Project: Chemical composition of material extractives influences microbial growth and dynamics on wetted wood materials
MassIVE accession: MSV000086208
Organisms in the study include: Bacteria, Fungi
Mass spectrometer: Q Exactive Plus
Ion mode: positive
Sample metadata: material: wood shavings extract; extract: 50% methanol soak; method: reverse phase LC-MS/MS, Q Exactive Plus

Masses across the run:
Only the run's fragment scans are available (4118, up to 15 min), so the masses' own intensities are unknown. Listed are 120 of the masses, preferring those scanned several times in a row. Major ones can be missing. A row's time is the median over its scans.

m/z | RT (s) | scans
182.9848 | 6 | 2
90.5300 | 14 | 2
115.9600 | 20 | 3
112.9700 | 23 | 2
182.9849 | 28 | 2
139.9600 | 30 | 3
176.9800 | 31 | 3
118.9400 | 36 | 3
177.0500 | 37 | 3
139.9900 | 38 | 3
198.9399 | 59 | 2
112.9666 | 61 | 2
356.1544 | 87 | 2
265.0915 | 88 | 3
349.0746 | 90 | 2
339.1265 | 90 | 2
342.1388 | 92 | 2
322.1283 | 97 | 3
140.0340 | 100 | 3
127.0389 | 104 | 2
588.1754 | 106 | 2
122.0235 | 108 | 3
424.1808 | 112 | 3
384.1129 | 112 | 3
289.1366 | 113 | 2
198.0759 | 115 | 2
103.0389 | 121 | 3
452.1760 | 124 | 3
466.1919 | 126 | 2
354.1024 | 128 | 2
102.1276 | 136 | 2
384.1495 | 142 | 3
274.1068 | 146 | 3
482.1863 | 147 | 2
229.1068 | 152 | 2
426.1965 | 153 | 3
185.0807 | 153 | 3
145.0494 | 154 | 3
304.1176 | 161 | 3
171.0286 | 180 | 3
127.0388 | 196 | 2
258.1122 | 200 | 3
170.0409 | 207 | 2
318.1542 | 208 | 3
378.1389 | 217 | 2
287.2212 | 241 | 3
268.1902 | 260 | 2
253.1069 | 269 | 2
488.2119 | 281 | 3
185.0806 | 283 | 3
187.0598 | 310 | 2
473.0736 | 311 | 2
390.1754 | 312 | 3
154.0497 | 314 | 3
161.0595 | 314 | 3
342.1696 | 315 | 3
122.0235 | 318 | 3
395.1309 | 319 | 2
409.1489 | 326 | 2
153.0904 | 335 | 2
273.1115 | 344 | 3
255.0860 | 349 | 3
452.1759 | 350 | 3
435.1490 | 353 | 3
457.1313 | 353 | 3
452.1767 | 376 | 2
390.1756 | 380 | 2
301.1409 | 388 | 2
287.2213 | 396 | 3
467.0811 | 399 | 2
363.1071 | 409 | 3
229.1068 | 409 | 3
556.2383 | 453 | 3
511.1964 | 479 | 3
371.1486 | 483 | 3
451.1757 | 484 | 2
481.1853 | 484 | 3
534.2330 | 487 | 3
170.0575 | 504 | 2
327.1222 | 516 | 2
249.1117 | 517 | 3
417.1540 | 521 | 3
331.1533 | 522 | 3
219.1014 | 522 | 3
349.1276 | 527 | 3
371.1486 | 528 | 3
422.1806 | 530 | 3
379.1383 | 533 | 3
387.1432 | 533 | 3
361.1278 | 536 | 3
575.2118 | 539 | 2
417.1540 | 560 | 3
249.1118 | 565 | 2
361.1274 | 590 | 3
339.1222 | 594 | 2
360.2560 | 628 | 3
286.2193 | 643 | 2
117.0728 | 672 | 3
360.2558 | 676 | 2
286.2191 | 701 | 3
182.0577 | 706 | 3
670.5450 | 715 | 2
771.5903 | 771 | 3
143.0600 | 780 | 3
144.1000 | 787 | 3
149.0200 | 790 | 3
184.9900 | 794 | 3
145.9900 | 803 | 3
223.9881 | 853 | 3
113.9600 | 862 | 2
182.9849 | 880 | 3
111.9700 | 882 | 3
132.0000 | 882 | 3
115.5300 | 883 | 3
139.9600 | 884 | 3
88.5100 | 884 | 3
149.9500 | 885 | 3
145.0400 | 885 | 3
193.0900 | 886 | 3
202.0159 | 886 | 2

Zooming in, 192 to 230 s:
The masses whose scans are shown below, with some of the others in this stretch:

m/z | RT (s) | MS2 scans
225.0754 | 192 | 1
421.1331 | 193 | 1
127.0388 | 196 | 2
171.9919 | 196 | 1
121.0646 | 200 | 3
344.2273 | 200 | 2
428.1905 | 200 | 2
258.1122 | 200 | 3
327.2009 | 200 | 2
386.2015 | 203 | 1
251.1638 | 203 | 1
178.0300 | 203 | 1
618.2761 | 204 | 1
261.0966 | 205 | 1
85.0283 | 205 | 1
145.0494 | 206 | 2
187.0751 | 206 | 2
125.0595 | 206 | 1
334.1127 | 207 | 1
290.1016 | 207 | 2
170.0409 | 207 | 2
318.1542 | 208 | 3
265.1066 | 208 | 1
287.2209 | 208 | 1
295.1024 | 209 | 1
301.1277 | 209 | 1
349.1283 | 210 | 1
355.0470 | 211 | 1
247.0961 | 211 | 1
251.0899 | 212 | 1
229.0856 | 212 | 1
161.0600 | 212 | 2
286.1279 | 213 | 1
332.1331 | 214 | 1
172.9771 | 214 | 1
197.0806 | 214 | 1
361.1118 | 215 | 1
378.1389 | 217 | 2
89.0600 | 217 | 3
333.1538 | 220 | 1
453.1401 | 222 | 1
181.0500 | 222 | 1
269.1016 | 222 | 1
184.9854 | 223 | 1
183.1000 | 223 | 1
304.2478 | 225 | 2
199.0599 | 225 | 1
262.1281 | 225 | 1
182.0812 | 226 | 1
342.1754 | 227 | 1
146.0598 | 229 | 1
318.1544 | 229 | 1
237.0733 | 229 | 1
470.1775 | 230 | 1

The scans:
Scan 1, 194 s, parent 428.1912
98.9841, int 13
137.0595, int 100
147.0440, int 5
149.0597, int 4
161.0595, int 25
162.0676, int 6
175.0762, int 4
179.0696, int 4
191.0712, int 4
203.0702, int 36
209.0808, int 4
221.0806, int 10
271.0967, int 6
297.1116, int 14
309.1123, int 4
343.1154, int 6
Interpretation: Tentatively COc1cc(C(O)C(CO)Oc2ccc(C(O)C(O)CO)cc2OC)ccc1O or a related isomer (C20H26O9, [M+NH4]+). Estimated probability 0.51.
Chance of each structure for C20H26O9 [M+NH4]+:
COc1cc(C(O)C(CO)Oc2ccc(C(O)C(O)CO)cc2OC)ccc1O (0.31)
other (0.69)
Assigned peaks:
137.0595 C8H9O2+
147.0440 C9H7O2+
149.0597 C9H9O2+
161.0595 C10H9O2+
179.0696 C10H11O3+
203.0702 C12H11O3+
221.0806 C12H13O4+
297.1116 C18H17O4+

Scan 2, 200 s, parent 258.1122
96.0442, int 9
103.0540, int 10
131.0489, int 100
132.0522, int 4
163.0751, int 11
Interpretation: Tentative composition C15H16NO3+. Estimated probability 0.89.
Assigned peaks:
96.0442 C5H6NO+
103.0540 C8H7+
131.0489 C9H7O+
163.0751 C10H11O2+

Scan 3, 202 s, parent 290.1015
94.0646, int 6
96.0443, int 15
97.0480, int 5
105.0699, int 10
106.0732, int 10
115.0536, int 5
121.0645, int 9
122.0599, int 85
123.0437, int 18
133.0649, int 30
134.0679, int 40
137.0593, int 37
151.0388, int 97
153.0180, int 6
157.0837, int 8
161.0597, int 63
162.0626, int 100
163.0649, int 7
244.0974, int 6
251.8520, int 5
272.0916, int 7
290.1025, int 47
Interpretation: Losses from the precursor: C5H7NO3 to 161.0597. Low-mass fragments fit 123.0437 C7H7O2+, 122.0599 C7H8NO+, 121.0645 C8H9O+, 105.0699 C8H9+, 96.0443 C5H6NO+, 94.0646 C6H8N+.

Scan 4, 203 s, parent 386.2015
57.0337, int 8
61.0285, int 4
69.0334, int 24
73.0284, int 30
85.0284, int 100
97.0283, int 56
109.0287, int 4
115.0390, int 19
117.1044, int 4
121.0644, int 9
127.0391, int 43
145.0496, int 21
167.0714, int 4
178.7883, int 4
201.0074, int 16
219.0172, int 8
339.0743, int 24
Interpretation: Likely formula C15H28O10 ([M+NH4]+, ion C15H32NO10+). Estimated probability 0.95.
Assigned peaks:
57.0337 C3H5O+
61.0285 C2H5O2+
69.0334 C4H5O+
73.0284 C3H5O2+
85.0284 C4H5O2+
97.0283 C5H5O2+
109.0287 C6H5O2+
115.0390 C5H7O3+
121.0644 C8H9O+
127.0391 C6H7O3+
145.0496 C6H9O4+

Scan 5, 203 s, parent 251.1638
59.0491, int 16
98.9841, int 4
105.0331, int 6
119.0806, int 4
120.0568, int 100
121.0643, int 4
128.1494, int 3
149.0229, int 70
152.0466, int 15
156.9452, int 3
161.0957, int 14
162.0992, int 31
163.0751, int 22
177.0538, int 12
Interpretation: Likely formula C15H22O3 ([M+H]+, ion C15H23O3+). Estimated probability 0.92. Likely class: Benzene and substituted derivatives.
Assigned peaks:
59.0491 C3H7O+
105.0331 C7H5O+
120.0568 C8H8O+•
121.0643 C8H9O+
152.0466 C8H8O3+•
161.0957 C11H13O+
163.0751 C10H11O2+

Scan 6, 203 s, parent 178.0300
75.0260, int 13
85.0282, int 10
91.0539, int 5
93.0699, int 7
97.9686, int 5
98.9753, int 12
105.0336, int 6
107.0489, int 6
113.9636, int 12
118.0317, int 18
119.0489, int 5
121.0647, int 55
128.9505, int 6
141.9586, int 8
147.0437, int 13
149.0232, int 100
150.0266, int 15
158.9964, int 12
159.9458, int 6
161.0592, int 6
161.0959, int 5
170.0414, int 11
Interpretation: No confident match or formula.

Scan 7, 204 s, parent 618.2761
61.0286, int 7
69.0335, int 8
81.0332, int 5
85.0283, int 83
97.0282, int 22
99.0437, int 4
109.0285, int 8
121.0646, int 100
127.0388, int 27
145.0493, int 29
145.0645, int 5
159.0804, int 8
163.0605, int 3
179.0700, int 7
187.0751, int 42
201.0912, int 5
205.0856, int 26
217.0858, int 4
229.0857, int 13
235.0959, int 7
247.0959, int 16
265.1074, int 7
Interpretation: Tentative composition C28H44NO14+. Estimated probability 0.65.
Assigned peaks:
61.0286 C2H5O2+
69.0335 C4H5O+
81.0332 C5H5O+
85.0283 C4H5O2+
97.0282 C5H5O2+
99.0437 C5H7O2+
109.0285 C6H5O2+
121.0646 C8H9O+
127.0388 C6H7O3+
145.0493 C6H9O4+
145.0645 C10H9O+
159.0804 C11H11O+
179.0700 C10H11O3+
187.0751 C12H11O2+
201.0912 C13H13O2+
205.0856 C12H13O3+
217.0858 C13H13O3+
229.0857 C14H13O3+
235.0959 C13H15O4+
247.0959 C14H15O4+
265.1074 C14H17O5+

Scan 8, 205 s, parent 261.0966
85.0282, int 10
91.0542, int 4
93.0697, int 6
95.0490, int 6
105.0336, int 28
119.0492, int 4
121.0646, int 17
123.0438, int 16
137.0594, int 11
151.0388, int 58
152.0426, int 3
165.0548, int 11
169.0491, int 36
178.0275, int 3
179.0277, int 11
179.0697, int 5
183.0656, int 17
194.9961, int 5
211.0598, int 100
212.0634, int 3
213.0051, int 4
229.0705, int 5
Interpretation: Composition C11H17O7+; not identified further. Estimated probability 1.00.
Assigned peaks:
85.0282 C4H5O2+
93.0697 C7H9+
95.0490 C6H7O+
105.0336 C7H5O+
119.0492 C8H7O+
121.0646 C8H9O+
123.0438 C7H7O2+
137.0594 C8H9O2+
151.0388 C8H7O3+
165.0548 C9H9O3+
169.0491 C8H9O4+
179.0697 C10H11O3+
183.0656 C9H11O4+
211.0598 C10H11O5+
229.0705 C10H13O6+

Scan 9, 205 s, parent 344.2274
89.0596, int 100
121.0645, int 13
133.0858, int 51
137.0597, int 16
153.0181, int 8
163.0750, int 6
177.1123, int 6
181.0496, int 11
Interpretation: [M+NH4]+ of C14H30O8; best candidate, uncertain: heptaethylene glycol, OCCOCCOCCOCCOCCOCCOCCO. Estimated probability 0.68.
Chance of each structure for C14H30O8 [M+NH4]+:
heptaethylene glycol, OCCOCCOCCOCCOCCOCCOCCO (0.68)
other (0.32)
Assigned peaks:
89.0596 C4H9O2+
121.0645 C8H9O+
133.0858 C6H13O3+
137.0597 C8H9O2+
163.0750 C10H11O2+
177.1123 C8H17O4+

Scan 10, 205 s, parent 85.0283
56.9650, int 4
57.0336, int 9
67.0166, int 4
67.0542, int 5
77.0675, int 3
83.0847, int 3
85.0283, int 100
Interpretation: Composition C4H5O2+; not identified further. Possibly formed in the source.

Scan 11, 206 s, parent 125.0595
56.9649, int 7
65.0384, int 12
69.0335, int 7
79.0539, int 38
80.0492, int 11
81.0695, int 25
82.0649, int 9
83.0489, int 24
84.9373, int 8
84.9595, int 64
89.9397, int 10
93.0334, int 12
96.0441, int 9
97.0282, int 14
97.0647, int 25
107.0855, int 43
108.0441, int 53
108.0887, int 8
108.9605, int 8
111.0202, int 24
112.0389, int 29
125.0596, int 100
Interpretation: Likely formula C7H8O2 ([M+H]+, ion C7H9O2+).

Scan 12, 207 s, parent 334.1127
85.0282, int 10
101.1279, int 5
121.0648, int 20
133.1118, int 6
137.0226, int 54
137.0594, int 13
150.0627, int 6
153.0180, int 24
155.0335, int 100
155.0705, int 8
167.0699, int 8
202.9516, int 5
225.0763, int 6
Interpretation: Composition C13H20NO9+; not identified further. Estimated probability 0.99.
Assigned peaks:
85.0282 C4H5O2+
121.0648 C8H9O+
137.0226 C7H5O3+
137.0594 C8H9O2+
153.0180 C7H5O4+
155.0335 C7H7O4+
155.0705 C8H11O3+
167.0699 C9H11O3+
225.0763 C11H13O5+

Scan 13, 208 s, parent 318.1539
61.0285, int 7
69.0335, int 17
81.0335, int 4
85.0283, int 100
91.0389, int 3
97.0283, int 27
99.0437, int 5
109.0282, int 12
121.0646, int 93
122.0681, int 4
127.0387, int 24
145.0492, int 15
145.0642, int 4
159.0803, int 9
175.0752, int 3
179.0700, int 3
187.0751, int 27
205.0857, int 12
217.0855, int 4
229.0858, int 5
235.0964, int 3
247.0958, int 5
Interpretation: Putatively Salidroside (C14H20O7, [M+NH4]+): OCC1OC(OCCc2ccc(O)cc2)C(O)C(O)C1O Could also be 2-[4-(2-hydroxyethyl)phenoxy]-6-(hydroxymethyl)oxane-3,4,5-triol (OCCc1ccc(OC2OC(CO)C(O)C(O)C2O)cc1). Compound class: Organooxygen compounds.
Assigned peaks:
61.0285 C2H5O2+
69.0335 C4H5O+
81.0335 C5H5O+
85.0283 C4H5O2+
91.0389 C3H7O3+
97.0283 C5H5O2+
99.0437 C5H7O2+
109.0282 C6H5O2+
121.0646 C8H9O+
127.0387 C6H7O3+
145.0492 C6H9O4+
159.0803 C11H11O+
175.0752 C11H11O2+
187.0751 C12H11O2+
205.0857 C12H13O3+
217.0855 C13H13O3+
229.0858 C14H13O3+
235.0964 C13H15O4+
247.0958 C14H15O4+

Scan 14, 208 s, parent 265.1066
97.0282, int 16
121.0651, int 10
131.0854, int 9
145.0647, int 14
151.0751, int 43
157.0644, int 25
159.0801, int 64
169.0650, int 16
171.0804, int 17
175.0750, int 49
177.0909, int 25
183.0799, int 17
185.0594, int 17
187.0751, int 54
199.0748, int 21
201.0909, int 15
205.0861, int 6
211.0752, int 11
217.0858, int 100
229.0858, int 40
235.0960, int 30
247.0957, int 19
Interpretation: Composition C14H17O5+; not identified further. Estimated probability 0.99.
Assigned peaks:
97.0282 C5H5O2+
121.0651 C8H9O+
131.0854 C10H11+
145.0647 C10H9O+
151.0751 C9H11O2+
157.0644 C11H9O+
159.0801 C11H11O+
169.0650 C12H9O+
171.0804 C12H11O+
175.0750 C11H11O2+
177.0909 C11H13O2+
183.0799 C13H11O+
185.0594 C12H9O2+
187.0751 C12H11O2+
199.0748 C13H11O2+
201.0909 C13H13O2+
205.0861 C12H13O3+
211.0752 C14H11O2+
217.0858 C13H13O3+
229.0858 C14H13O3+
235.0960 C13H15O4+
247.0957 C14H15O4+

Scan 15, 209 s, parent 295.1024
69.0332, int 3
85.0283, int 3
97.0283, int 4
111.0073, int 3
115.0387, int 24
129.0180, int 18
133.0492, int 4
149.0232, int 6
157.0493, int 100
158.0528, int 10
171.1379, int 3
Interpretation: Tentative composition C11H19O9+. Estimated probability 0.53.
Assigned peaks:
115.0387 C5H7O3+
129.0180 C5H5O4+
149.0232 C8H5O3+
157.0493 C7H9O4+

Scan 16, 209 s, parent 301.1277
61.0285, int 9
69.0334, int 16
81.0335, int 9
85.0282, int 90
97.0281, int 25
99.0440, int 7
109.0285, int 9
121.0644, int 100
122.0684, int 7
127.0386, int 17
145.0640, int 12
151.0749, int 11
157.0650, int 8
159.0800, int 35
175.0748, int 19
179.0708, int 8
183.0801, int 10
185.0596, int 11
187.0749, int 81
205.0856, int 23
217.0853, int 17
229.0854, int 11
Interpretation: Comes out with scan 13, and the two masses fit one molecule, C14H20O7, as [M+NH4]+ there and [M+H]+ here. Formula C14H20O7, ion [M+H]+. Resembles Salidroside (OCC1OC(OCCc2ccc(O)cc2)C(O)C(O)C1O) but not peak for peak; possibly an isomer.
Assigned peaks:
61.0285 C2H5O2+
69.0334 C4H5O+
81.0335 C5H5O+
85.0282 C4H5O2+
97.0281 C5H5O2+
99.0440 C5H7O2+
109.0285 C6H5O2+
121.0644 C8H9O+
127.0386 C6H7O3+
145.0640 C10H9O+
151.0749 C9H11O2+
157.0650 C11H9O+
159.0800 C11H11O+
175.0748 C11H11O2+
179.0708 C10H11O3+
183.0801 C13H11O+
185.0596 C12H9O2+
187.0749 C12H11O2+
205.0856 C12H13O3+
217.0853 C13H13O3+
229.0854 C14H13O3+

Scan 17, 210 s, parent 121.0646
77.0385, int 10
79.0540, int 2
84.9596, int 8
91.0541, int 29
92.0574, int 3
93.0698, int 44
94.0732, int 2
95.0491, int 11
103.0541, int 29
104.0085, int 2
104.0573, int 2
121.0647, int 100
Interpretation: Composition C8H9O+; not identified further. Estimated probability 1.00.
Assigned peaks:
77.0385 C6H5+
79.0540 C6H7+
91.0541 C7H7+
93.0698 C7H9+
95.0491 C6H7O+
103.0541 C8H7+
121.0647 C8H9O+ (precursor)

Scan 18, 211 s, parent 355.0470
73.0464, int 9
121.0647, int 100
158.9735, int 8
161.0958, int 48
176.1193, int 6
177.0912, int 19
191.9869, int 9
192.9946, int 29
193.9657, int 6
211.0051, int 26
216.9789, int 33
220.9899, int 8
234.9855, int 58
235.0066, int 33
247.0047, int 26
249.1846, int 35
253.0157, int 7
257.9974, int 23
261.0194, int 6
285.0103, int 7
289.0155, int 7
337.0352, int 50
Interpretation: Losses from the precursor: H2O to 337.0352, C6H10O5 to 192.9946. Low-mass fragments fit 121.0647 C8H9O+.

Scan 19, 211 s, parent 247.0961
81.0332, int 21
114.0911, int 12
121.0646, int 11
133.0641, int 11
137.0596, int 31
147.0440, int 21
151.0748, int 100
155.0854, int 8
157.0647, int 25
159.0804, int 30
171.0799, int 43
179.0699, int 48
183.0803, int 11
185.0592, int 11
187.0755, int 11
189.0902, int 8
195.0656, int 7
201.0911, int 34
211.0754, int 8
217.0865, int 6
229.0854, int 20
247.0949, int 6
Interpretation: Composition C14H15O4+; not identified further. Estimated probability 1.00.
Assigned peaks:
81.0332 C5H5O+
121.0646 C8H9O+
133.0641 C9H9O+
137.0596 C8H9O2+
147.0440 C9H7O2+
151.0748 C9H11O2+
155.0854 C12H11+
157.0647 C11H9O+
159.0804 C11H11O+
171.0799 C12H11O+
179.0699 C10H11O3+
183.0803 C13H11O+
185.0592 C12H9O2+
187.0755 C12H11O2+
189.0902 C12H13O2+
195.0656 C10H11O4+
201.0911 C13H13O2+
211.0754 C14H11O2+
217.0865 C13H13O3+
229.0854 C14H13O3+
247.0949 C14H15O4+ (precursor)

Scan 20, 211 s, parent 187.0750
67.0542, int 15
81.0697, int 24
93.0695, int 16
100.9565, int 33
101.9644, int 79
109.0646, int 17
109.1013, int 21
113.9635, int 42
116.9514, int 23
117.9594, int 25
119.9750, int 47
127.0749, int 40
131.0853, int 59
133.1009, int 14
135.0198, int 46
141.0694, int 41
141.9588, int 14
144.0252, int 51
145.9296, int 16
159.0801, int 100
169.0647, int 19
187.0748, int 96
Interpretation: Tentative composition C12H11O2+. Some main peaks are unassigned, so the spectrum may be mixed.

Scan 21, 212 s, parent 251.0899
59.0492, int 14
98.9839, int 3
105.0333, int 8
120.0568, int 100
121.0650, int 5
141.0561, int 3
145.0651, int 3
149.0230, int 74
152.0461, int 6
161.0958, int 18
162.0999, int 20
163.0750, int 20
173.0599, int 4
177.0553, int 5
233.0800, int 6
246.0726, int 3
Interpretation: Likely formula C13H14O5 ([M+H]+, ion C13H15O5+). Estimated probability 0.89.
Assigned peaks:
59.0492 C3H7O+
105.0333 C7H5O+
120.0568 C8H8O+•
121.0650 C8H9O+
149.0230 C8H5O3+
161.0958 C11H13O+
163.0750 C10H11O2+
177.0553 C10H9O3+
233.0800 C13H13O4+

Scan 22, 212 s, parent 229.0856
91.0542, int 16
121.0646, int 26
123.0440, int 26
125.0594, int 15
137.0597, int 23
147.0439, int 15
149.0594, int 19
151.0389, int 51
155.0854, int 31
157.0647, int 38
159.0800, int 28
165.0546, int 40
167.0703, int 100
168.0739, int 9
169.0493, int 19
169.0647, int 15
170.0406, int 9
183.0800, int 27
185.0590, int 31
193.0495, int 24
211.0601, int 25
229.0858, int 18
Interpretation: Composition C14H13O3+; not identified further. Estimated probability 1.00.
Assigned peaks:
91.0542 C7H7+
121.0646 C8H9O+
123.0440 C7H7O2+
125.0594 C7H9O2+
137.0597 C8H9O2+
147.0439 C9H7O2+
149.0594 C9H9O2+
151.0389 C8H7O3+
155.0854 C12H11+
157.0647 C11H9O+
159.0800 C11H11O+
165.0546 C9H9O3+
169.0647 C12H9O+
183.0800 C13H11O+
185.0590 C12H9O2+
229.0858 C14H13O3+ (precursor)

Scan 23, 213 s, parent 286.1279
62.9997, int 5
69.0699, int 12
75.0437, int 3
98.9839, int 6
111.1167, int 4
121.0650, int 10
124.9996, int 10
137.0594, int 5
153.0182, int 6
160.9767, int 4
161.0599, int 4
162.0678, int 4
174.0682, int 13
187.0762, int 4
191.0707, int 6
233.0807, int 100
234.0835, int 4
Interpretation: Tentative formulas, best first: C13H20NO6+ 0.58. Under C13H20NO6+: assigned product ions: 233.0807 C13H13O4+, 191.0707 C11H11O3+, 153.0182 C7H5O4+, 137.0594 C8H9O2+, 121.0650 C8H9O+, 111.1167 C8H15+, 69.0699 C5H9+.

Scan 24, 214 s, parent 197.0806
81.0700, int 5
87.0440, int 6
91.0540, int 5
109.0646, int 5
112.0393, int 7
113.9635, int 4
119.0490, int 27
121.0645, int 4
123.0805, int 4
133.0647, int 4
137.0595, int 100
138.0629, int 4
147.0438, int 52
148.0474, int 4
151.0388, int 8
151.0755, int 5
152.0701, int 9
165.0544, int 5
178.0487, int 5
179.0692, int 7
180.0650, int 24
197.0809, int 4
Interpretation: Tentatively 4Hydroxy3MEthoxyPhenylPropionic acid, COc1cc(CCC(=O)O)ccc1O or a related isomer (C10H12O4, [M+H]+). Estimated probability 0.63.
Chance of each structure for C10H12O4 [M+H]+:
4Hydroxy3MEthoxyPhenylPropionic acid, COc1cc(CCC(=O)O)ccc1O (0.08)
COc1cc(CC(=O)CO)ccc1O (0.08)
1-(4-hydroxy-3-methoxyphenyl)-2-methoxyethanone, COCC(=O)c1ccc(O)c(OC)c1 (0.08)
other (0.76)
Assigned peaks:
81.0700 C6H9+
87.0440 C4H7O2+
91.0540 C7H7+
109.0646 C7H9O+
119.0490 C8H7O+
123.0805 C8H11O+
133.0647 C9H9O+
137.0595 C8H9O2+
147.0438 C9H7O2+
151.0388 C8H7O3+
151.0755 C9H11O2+
165.0544 C9H9O3+
179.0692 C10H11O3+
197.0809 C10H13O4+ (precursor)

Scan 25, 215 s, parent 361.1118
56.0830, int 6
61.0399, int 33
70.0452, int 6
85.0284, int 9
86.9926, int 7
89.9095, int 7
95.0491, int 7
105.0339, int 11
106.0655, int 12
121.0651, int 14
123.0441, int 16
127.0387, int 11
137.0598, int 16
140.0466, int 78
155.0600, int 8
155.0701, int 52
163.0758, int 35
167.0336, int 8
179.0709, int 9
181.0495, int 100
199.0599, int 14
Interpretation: Likely formula C15H20O10 ([M+H]+, ion C15H21O10+). Estimated probability 0.93. Likely class: Tannins.
Chance of each structure for C15H20O10 [M+H]+:
COc1cc(C(=O)OCC2OC(O)C(O)C(O)C2O)cc(OC)c1O (0.10)
Benzoic acid + 1O, 2MeO, O-Hex, COc1cc(C(=O)OC2OC(CO)C(O)C(O)C2O)cc(OC)c1O (0.05)
other (0.85)
Assigned peaks:
85.0284 C4H5O2+
95.0491 C6H7O+
105.0339 C7H5O+
121.0651 C8H9O+
123.0441 C7H7O2+
127.0387 C6H7O3+
137.0598 C8H9O2+
140.0466 C7H8O3+•
155.0701 C8H11O3+
163.0758 C10H11O2+
167.0336 C8H7O4+
179.0709 C10H11O3+
181.0495 C9H9O4+
199.0599 C9H11O5+

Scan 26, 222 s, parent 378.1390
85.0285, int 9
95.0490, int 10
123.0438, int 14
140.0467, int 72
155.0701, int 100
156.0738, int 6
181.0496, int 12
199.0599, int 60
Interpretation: Elutes with scan 25, and the two masses fit one molecule, C15H20O10, as [M+H]+ there and [M+NH4]+ here. Glucosyringic acid, COc1cc(C(=O)O)cc(OC)c1OC1OC(CO)C(O)C(O)C1O or a close isomer (C15H20O10, [M+NH4]+). Estimated probability 0.94. Likely class: Tannins.
Chance of each structure for C15H20O10 [M+NH4]+:
Glucosyringic acid, COc1cc(C(=O)O)cc(OC)c1OC1OC(CO)C(O)C(O)C1O (0.40)
Benzoic acid + 1O, 2MeO, O-Hex, COc1cc(C(=O)OC2OC(CO)C(O)C(O)C2O)cc(OC)c1O (0.12)
other (0.48)
Assigned peaks:
85.0285 C4H5O2+
95.0490 C6H7O+
123.0438 C7H7O2+
140.0467 C7H8O3+•
155.0701 C8H11O3+
181.0496 C9H9O4+
199.0599 C9H11O5+

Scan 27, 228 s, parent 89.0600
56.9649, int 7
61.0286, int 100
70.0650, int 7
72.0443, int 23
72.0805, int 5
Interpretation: Composition C4H9O2+; not identified further. Possibly formed in the source. Estimated probability 0.98.
Assigned peaks:
61.0286 C2H5O2+

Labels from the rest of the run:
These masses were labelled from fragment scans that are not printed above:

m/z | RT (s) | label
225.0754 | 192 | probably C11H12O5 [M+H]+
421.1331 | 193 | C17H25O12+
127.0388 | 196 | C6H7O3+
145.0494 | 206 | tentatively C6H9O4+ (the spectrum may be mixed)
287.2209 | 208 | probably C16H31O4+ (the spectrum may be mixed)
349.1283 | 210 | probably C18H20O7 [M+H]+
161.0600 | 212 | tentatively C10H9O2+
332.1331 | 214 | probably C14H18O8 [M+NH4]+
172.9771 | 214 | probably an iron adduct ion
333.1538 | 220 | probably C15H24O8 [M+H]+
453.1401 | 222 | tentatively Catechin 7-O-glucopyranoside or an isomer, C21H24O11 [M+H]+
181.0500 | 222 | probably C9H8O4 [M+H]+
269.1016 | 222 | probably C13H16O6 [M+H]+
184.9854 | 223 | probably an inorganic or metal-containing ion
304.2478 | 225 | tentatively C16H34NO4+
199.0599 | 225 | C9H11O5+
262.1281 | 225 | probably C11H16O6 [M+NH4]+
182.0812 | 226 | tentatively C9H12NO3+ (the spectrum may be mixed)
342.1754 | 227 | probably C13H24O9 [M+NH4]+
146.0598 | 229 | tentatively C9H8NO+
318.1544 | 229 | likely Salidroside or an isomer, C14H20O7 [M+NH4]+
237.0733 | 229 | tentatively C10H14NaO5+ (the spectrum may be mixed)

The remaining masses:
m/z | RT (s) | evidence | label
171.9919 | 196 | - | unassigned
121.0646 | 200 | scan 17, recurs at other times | C8H9O+ (perhaps background, or a peak's tail)
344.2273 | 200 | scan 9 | tentatively heptaethylene glycol, C14H30O8 [M+NH4]+, usually a lab contaminant
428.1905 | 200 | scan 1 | tentatively COc1cc(C(O)C(CO)Oc2ccc(C(O)C(O)CO)cc2OC)ccc1O or an isomer, C20H26O9 [M+NH4]+
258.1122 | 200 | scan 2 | tentatively C15H16NO3+
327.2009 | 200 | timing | probably [M+H]+ of the molecule that gives 344.2273 (tentatively heptaethylene glycol), usually a lab contaminant
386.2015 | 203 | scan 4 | probably C15H28O10 [M+NH4]+
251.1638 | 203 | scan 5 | probably C15H22O3 [M+H]+
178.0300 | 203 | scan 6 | unassigned
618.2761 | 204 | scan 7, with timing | probably [2M+NH4]+ of the molecule that gives 318.1542 (putatively Salidroside or an isomer)
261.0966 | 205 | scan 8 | C11H17O7+
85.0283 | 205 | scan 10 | probably C4H5O2+
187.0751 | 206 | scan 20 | tentatively C12H11O2+ (the spectrum may be mixed)
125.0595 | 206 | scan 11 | probably C7H8O2 [M+H]+
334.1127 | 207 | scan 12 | C13H20NO9+
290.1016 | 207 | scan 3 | unassigned
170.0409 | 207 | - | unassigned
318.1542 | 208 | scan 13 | putatively Salidroside or an isomer, C14H20O7 [M+NH4]+
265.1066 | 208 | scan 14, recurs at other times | C14H17O5+ (perhaps background, or a peak's tail)
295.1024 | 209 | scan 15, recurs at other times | tentatively C11H19O9+ (perhaps background, or a peak's tail)
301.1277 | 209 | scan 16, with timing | probably [M+H]+ of the molecule that gives 318.1542 (putatively Salidroside or an isomer)
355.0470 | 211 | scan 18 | unassigned
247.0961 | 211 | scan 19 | C14H15O4+
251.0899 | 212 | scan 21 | probably C13H14O5 [M+H]+
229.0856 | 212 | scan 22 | C14H13O3+
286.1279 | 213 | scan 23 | unassigned
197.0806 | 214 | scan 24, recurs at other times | tentatively 4Hydroxy3MEthoxyPhenylPropionic acid or an isomer, C10H12O4 [M+H]+ (perhaps background, or a peak's tail)
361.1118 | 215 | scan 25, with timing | probably [M+H]+ of the molecule that gives 378.1389 (Glucosyringic acid or an isomer)
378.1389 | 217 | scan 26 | Glucosyringic acid or an isomer, C15H20O10 [M+NH4]+
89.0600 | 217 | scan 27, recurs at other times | C4H9O2+ (perhaps background, or a peak's tail)
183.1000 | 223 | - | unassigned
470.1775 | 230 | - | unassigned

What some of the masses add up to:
- At 200 s, 2 masses probably come from one molecule, tentatively heptaethylene glycol (C14H30O8), usually a lab contaminant: 344.2273 [M+NH4]+ and 327.2009 [M+H]+.
- At 208 s, 3 masses probably come from one molecule, putatively Salidroside or an isomer (C14H20O7): 318.1542 [M+NH4]+, 301.1277 [M+H]+ and 618.2761 [2M+NH4]+.
- At 217 s, 2 masses probably come from one molecule, Glucosyringic acid or an isomer (C15H20O10): 378.1389 [M+NH4]+ and 361.1118 [M+H]+.